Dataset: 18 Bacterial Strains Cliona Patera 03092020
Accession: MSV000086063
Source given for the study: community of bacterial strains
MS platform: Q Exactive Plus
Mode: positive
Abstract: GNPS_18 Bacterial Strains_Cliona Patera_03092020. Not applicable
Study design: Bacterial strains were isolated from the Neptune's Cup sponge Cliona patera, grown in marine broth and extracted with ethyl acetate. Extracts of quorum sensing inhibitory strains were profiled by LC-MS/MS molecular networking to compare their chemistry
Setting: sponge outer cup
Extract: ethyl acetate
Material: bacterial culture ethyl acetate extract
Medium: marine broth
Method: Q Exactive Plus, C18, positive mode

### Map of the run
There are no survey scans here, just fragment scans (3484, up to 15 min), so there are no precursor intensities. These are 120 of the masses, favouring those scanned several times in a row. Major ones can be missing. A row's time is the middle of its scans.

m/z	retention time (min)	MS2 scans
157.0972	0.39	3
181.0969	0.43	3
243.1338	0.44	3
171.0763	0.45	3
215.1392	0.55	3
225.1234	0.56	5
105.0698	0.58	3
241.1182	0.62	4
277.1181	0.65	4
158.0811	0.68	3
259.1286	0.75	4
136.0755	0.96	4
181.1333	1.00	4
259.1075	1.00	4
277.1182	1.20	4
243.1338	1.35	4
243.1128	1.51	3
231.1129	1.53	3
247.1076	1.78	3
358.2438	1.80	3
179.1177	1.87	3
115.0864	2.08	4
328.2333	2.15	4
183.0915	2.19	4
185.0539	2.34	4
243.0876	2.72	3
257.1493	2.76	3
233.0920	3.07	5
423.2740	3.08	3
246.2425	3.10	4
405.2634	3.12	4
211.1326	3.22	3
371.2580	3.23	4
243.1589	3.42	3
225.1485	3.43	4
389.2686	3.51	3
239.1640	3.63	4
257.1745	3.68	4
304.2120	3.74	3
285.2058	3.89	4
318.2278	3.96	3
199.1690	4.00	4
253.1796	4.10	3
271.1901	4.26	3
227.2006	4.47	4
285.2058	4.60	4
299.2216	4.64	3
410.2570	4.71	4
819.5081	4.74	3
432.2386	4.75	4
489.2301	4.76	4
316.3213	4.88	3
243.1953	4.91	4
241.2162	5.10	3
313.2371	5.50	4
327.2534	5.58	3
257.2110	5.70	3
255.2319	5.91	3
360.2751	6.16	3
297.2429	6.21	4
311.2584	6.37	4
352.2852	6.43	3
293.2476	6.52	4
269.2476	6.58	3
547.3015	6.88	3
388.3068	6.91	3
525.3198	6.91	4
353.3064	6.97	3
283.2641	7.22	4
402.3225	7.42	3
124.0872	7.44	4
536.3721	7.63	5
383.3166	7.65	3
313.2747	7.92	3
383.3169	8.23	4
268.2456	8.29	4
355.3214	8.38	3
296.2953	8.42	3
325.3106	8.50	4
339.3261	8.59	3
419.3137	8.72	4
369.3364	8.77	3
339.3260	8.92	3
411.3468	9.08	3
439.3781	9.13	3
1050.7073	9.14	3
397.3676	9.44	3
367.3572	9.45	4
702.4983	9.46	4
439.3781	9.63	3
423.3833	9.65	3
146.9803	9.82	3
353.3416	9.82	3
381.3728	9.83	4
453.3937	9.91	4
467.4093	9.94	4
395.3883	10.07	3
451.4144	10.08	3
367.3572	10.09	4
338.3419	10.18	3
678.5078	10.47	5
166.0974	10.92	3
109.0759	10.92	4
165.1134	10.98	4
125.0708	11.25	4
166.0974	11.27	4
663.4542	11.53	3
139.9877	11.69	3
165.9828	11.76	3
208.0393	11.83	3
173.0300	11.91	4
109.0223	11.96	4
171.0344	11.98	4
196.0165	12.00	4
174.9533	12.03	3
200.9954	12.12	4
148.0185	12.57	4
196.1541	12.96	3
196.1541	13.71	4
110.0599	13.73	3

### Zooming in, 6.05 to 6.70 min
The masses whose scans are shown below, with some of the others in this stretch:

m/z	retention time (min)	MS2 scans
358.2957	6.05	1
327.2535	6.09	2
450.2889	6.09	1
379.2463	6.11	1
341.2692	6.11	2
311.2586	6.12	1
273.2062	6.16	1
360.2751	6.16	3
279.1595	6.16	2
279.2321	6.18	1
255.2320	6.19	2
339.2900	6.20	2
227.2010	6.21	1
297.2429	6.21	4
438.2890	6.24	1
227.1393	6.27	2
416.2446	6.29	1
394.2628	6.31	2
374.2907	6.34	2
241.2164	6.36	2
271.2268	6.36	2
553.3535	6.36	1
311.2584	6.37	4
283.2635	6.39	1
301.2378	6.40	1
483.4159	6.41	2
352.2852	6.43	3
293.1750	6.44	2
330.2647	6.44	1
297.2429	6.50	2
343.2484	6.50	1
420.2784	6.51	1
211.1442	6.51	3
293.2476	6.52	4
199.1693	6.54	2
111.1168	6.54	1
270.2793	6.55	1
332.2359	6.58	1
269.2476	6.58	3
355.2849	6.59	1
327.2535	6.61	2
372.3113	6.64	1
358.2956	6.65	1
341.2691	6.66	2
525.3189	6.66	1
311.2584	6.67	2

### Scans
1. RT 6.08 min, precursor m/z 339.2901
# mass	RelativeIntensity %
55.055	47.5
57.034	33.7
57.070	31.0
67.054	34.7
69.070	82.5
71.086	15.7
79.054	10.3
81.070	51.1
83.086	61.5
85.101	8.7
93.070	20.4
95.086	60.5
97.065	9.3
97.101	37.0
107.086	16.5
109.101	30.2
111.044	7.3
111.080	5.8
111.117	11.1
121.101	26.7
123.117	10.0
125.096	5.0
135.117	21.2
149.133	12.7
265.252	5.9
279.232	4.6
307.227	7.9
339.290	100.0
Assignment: Ion formula C21H39O3+; adduct and structure open. Class: Glycerolipids.

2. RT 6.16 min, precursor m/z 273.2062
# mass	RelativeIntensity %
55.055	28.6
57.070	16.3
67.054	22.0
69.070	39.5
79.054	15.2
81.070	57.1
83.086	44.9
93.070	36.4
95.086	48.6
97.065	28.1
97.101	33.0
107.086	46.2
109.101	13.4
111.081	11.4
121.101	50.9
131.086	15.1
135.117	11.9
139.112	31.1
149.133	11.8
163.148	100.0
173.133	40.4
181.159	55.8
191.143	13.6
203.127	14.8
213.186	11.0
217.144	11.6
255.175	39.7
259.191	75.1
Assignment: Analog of Brassylic acid (O=C(O)CCCCCCCCCCCC(=O)O); mass difference +28.0313, +C2H4. 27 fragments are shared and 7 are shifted. Formula C15H28O4, [M+H]+. Reads as C2H4 more (chain two carbons longer, or two methyls). Treat the relationship as a lead only.

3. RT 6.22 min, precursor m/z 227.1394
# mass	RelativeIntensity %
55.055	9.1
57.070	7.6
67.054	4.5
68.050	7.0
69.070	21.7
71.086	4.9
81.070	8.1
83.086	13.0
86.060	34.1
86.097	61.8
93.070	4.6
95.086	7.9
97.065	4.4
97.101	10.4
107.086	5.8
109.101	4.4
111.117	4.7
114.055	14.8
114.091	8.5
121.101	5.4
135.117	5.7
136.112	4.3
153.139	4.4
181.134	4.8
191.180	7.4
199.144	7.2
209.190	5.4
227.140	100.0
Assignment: Neutral losses: CO to 199.144. Tentatively cyclo(L-Leu-L-4-Hyp), CC(C)CC1NC(=O)C2CC(O)CN2C1=O or a related isomer (C11H18N2O3, [M+H]+). Class: Carboxylic acids and derivatives.
Chance of each structure for C11H18N2O3 [M+H]+: 0.10 cyclo(L-Leu-L-4-Hyp), CC(C)CC1NC(=O)C2CC(O)CN2C1=O; 0.06 CC(C)CC1NC(=O)C2C(O)CCN2C1=O; 0.05 CCC(C)C1NC(=O)C2CC(O)CN2C1=O; 0.05 CCC(C)C1NC(=O)C2C(O)CCN2C1=O; 0.74 none of these

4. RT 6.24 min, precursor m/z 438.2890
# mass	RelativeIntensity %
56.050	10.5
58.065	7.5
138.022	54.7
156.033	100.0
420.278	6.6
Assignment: Low-mass fragments fit 58.065 C3H8N+, 56.050 C3H6N+. Candidate ion formulas, none certain: C21H44NO6S+, score 0.62. If right, neutral C21H43NO6S, [M+H]+.

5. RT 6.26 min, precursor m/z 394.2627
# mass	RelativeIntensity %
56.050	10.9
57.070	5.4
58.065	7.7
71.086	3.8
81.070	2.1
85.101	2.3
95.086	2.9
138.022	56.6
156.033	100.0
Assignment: Assigned ions: 156.033 C3H10NO4S+, 138.022 C3H8NO3S+. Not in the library, but it fragments like Tau-C16:0 (CCCCCCCCCCCCCCCC(=O)NCCS(=O)(=O)O) offset by +30.0106 = +CH2O. (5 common, 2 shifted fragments) Formula C19H39NO5S, [M+H]+. The link is tentative.

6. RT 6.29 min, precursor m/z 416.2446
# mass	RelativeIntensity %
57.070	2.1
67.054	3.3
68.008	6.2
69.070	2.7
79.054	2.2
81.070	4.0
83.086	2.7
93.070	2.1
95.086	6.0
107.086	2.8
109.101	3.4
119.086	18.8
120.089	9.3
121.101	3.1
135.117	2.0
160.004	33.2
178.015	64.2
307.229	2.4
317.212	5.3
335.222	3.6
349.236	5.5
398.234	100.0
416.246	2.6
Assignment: Comes out with scan 5, and the two masses fit one molecule, C19H39NO5S, as [M+H]+ there and [M+Na]+ here. The ion is then C19H39NNaO5S+.

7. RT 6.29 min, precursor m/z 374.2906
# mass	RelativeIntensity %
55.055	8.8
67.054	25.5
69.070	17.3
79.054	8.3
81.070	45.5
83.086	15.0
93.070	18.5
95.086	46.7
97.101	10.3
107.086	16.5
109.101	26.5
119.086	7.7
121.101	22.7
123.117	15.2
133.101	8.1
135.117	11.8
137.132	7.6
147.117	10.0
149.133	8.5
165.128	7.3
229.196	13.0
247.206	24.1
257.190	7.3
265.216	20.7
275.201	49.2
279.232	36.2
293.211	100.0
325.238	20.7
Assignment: Likely formula C20H36O5 ([M+NH4]+, ion C20H40NO5+).

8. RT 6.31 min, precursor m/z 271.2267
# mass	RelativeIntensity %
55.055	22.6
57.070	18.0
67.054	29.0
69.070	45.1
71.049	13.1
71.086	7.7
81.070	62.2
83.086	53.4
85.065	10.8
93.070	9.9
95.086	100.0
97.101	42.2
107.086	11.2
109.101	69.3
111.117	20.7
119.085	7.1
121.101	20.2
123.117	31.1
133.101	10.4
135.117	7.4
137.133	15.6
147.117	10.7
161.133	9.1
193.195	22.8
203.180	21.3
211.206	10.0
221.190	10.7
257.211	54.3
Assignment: Ion formula C16H31O3+; adduct and structure open. Class: Fatty Acyls.

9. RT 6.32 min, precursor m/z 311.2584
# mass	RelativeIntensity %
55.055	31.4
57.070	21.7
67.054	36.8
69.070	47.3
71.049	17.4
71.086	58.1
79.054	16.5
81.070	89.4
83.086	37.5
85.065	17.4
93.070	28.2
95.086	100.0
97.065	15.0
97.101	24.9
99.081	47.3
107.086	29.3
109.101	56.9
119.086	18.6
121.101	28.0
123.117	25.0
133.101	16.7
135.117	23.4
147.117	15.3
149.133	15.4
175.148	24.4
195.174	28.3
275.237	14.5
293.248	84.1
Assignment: Ion formula C19H35O3+; adduct and structure open.

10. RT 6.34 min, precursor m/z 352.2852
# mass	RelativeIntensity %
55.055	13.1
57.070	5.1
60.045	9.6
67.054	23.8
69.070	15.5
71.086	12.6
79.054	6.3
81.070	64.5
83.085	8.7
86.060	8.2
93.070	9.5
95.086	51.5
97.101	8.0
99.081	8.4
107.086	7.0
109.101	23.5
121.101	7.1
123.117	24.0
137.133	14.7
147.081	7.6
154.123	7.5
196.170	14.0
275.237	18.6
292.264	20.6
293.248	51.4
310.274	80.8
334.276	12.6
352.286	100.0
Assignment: Ion formula C21H38NO3+; adduct and structure open.

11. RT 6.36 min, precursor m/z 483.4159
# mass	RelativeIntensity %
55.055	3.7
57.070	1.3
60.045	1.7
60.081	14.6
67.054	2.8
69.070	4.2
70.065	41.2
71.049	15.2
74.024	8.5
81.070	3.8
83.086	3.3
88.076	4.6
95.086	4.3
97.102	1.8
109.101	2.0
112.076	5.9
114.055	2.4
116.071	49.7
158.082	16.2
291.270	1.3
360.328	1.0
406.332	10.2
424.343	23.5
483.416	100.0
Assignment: Level 4: C28H54N2O4 | [M+H]+.

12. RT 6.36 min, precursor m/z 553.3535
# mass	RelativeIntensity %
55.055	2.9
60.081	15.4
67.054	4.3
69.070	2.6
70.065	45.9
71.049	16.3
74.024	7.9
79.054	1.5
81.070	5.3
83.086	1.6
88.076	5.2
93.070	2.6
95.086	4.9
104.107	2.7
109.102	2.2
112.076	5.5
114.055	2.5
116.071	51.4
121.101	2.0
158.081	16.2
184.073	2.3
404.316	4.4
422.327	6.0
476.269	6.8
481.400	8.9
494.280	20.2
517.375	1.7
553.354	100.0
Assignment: Neutral losses: C3H9N to 494.280. Low-mass fragments fit 158.081 C7H12NO3+, 116.071 C5H10NO2+, 71.049 C4H7O+, 70.065 C4H8N+, 60.081 C3H10N+.

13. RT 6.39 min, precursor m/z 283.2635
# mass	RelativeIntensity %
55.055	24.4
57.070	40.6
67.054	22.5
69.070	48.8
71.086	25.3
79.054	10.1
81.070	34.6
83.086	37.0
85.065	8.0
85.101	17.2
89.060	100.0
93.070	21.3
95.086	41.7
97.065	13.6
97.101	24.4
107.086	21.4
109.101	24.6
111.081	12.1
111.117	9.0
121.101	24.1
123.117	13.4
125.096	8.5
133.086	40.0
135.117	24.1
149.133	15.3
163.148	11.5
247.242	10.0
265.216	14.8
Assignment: Likely formula C18H34O2 ([M+H]+, ion C18H35O2+).

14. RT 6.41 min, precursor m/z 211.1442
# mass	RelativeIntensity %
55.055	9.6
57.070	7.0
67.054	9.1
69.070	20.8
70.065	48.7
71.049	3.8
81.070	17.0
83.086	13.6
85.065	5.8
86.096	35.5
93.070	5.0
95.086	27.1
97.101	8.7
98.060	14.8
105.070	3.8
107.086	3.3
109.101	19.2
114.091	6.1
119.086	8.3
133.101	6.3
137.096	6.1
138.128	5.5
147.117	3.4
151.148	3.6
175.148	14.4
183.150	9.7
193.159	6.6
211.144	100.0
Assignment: Assigned product ions: 86.096 C5H12N+, 70.065 C4H8N+. Ion formula C11H19N2O2+; adduct and structure open. Class: Carboxylic acids and derivatives.

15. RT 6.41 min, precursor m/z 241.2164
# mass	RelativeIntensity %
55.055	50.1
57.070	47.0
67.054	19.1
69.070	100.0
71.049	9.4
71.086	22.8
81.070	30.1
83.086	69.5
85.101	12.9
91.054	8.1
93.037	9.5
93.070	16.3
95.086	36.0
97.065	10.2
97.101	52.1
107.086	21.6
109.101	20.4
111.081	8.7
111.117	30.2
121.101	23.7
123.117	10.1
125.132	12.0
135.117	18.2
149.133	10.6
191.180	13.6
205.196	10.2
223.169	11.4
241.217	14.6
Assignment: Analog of FA 16:1; mass difference -14.0157, -CH2. (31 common, 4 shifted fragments) So [M+H]+ of C15H28O2. Likely change: one CH2 fewer (demethylated form or lower homolog).

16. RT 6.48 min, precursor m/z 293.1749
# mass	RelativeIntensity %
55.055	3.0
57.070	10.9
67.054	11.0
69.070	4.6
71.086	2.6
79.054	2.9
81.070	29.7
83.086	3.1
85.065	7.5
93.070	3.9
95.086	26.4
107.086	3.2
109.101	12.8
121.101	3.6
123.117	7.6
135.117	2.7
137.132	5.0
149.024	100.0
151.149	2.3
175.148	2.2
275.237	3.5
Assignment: Assigned product ions: 149.024 C8H5O3+, 109.101 C8H13+, 95.086 C7H11+, 81.070 C6H9+. Likely formula C17H24O4 ([M+H]+, ion C17H25O4+). Class: Benzene and substituted derivatives.

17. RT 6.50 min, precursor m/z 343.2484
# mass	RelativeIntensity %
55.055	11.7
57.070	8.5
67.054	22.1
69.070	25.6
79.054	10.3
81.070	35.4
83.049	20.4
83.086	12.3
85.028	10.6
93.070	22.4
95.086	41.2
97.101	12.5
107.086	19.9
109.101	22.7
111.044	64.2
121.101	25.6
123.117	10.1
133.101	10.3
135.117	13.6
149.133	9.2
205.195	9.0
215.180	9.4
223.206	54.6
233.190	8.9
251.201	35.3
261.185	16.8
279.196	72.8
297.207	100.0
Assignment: Assigned ions: 297.207 C17H29O4+, 279.196 C17H27O3+, 111.044 C6H7O2+. Likely formula C19H34O5 ([M+H]+, ion C19H35O5+). Class: Fatty Acyls.

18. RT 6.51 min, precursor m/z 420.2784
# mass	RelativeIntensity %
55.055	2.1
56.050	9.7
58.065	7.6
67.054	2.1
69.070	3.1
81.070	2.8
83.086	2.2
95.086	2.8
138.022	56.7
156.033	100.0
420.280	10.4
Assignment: Assigned ions: 156.033 C3H10NO4S+, 138.022 C3H8NO3S+, 95.086 C7H11+, 83.086 C6H11+, 81.070 C6H9+. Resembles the [M+H]+ spectrum of FA 18:1 amide of taurine (m/z 390.2673); the precursor differs by +CH2O. (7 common, 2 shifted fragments) So [M+H]+ of C21H41NO5S. The link is tentative.

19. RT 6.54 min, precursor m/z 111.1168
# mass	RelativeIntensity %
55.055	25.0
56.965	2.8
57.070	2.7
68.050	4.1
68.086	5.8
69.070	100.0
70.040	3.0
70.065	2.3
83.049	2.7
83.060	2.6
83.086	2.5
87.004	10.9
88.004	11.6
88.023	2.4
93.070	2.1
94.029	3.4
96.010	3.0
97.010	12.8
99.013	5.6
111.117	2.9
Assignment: Neutral losses: C3H6 to 69.070, C4H8 to 55.055. Likely formula C8H16O ([M+H-H2O]+, ion C8H15+). A better scan would help confirm this.

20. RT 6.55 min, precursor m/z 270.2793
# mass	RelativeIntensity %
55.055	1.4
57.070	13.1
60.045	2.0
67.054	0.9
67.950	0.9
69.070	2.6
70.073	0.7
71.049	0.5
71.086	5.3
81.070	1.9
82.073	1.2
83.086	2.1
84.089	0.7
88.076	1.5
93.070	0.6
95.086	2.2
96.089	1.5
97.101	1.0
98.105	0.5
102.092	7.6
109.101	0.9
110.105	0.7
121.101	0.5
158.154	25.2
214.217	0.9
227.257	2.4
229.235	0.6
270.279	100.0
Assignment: Likely formula C17H35NO ([M+H]+, ion C17H36NO+).
Chance of each structure for C17H35NO [M+H]+: 0.14 N-(2-ethylhexyl)-3,5,5-trimethylhexanamide, CCCCC(CC)CNC(=O)CC(C)CC(C)(C)C; 0.03 CCCCCCCCNC(=O)CC(C)CC(C)(C)C (in silico); 0.83 none of these

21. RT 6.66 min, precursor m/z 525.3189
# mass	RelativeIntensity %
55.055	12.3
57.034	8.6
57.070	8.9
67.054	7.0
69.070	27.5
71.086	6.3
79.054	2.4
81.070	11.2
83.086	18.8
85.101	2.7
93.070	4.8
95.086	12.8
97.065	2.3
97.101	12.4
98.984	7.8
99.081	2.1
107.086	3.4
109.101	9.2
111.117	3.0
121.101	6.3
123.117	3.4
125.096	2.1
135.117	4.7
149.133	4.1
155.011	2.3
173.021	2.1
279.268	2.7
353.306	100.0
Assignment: Assigned product ions: 353.306 C22H41O3+, 97.101 C7H13+, 95.086 C7H11+, 83.086 C6H11+, 69.070 C5H9+, 55.055 C4H7+. A weak lead: LPG 19:1, C25H49O9P, [M+H]+.

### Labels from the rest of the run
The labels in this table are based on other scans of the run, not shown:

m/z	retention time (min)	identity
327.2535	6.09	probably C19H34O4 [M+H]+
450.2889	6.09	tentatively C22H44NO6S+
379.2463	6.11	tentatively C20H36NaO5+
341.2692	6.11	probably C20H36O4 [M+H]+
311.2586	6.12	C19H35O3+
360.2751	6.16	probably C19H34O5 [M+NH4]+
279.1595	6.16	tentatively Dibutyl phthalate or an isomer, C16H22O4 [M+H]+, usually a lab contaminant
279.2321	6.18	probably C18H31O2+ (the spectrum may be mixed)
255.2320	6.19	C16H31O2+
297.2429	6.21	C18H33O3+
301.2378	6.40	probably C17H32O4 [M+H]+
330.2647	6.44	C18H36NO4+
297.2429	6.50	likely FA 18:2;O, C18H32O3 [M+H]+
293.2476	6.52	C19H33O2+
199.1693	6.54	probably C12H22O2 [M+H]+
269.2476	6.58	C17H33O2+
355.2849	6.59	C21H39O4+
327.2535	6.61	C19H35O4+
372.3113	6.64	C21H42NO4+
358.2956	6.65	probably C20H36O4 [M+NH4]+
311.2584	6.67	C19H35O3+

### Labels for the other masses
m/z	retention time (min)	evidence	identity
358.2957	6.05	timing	probably [M+NH4]+ of the molecule that gives 341.2692 (C20H36O4)
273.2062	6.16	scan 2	probably C15H28O4 [M+H]+
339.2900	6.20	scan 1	C21H39O3+
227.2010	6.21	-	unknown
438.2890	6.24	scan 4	unknown
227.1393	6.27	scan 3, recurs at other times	tentatively cyclo(L-Leu-L-4-Hyp) or an isomer, C11H18N2O3 [M+H]+ (perhaps background, or a peak's tail)
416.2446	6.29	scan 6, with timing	probably [M+Na]+ of the molecule that gives 394.2628 (C19H39NO5S)
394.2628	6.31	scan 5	probably C19H39NO5S [M+H]+
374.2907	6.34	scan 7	probably C20H36O5 [M+NH4]+
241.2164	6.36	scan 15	probably C15H28O2 [M+H]+
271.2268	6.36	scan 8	C16H31O3+
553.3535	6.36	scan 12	unknown
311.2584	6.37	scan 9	C19H35O3+
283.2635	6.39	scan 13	probably C18H34O2 [M+H]+
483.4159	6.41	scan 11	probably C28H54N2O4 [M+H]+
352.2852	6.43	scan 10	C21H38NO3+
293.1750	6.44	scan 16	probably C17H24O4 [M+H]+
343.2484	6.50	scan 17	probably C19H34O5 [M+H]+
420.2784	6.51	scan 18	probably C21H41NO5S [M+H]+
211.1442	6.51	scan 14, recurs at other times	C11H19N2O2+ (perhaps background, or a peak's tail)
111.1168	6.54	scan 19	probably C8H16O [M+H-H2O]+
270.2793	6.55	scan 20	probably C17H35NO [M+H]+
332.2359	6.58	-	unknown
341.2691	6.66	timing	probably [M+H]+ of the molecule that gives 358.2956 (C20H36O4)
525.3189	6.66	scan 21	tentatively LPG 19:1, C25H49O9P [M+H]+

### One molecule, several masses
- At 6.11 min, 2 masses probably come from one molecule, C20H36O4: 341.2692 [M+H]+ and 358.2957 [M+NH4]+.
- At 6.31 min, 2 masses probably come from one molecule, C19H39NO5S: 394.2628 [M+H]+ and 416.2446 [M+Na]+.
- At 6.65 min, 2 masses probably come from one molecule, C20H36O4: 358.2956 [M+NH4]+ and 341.2691 [M+H]+.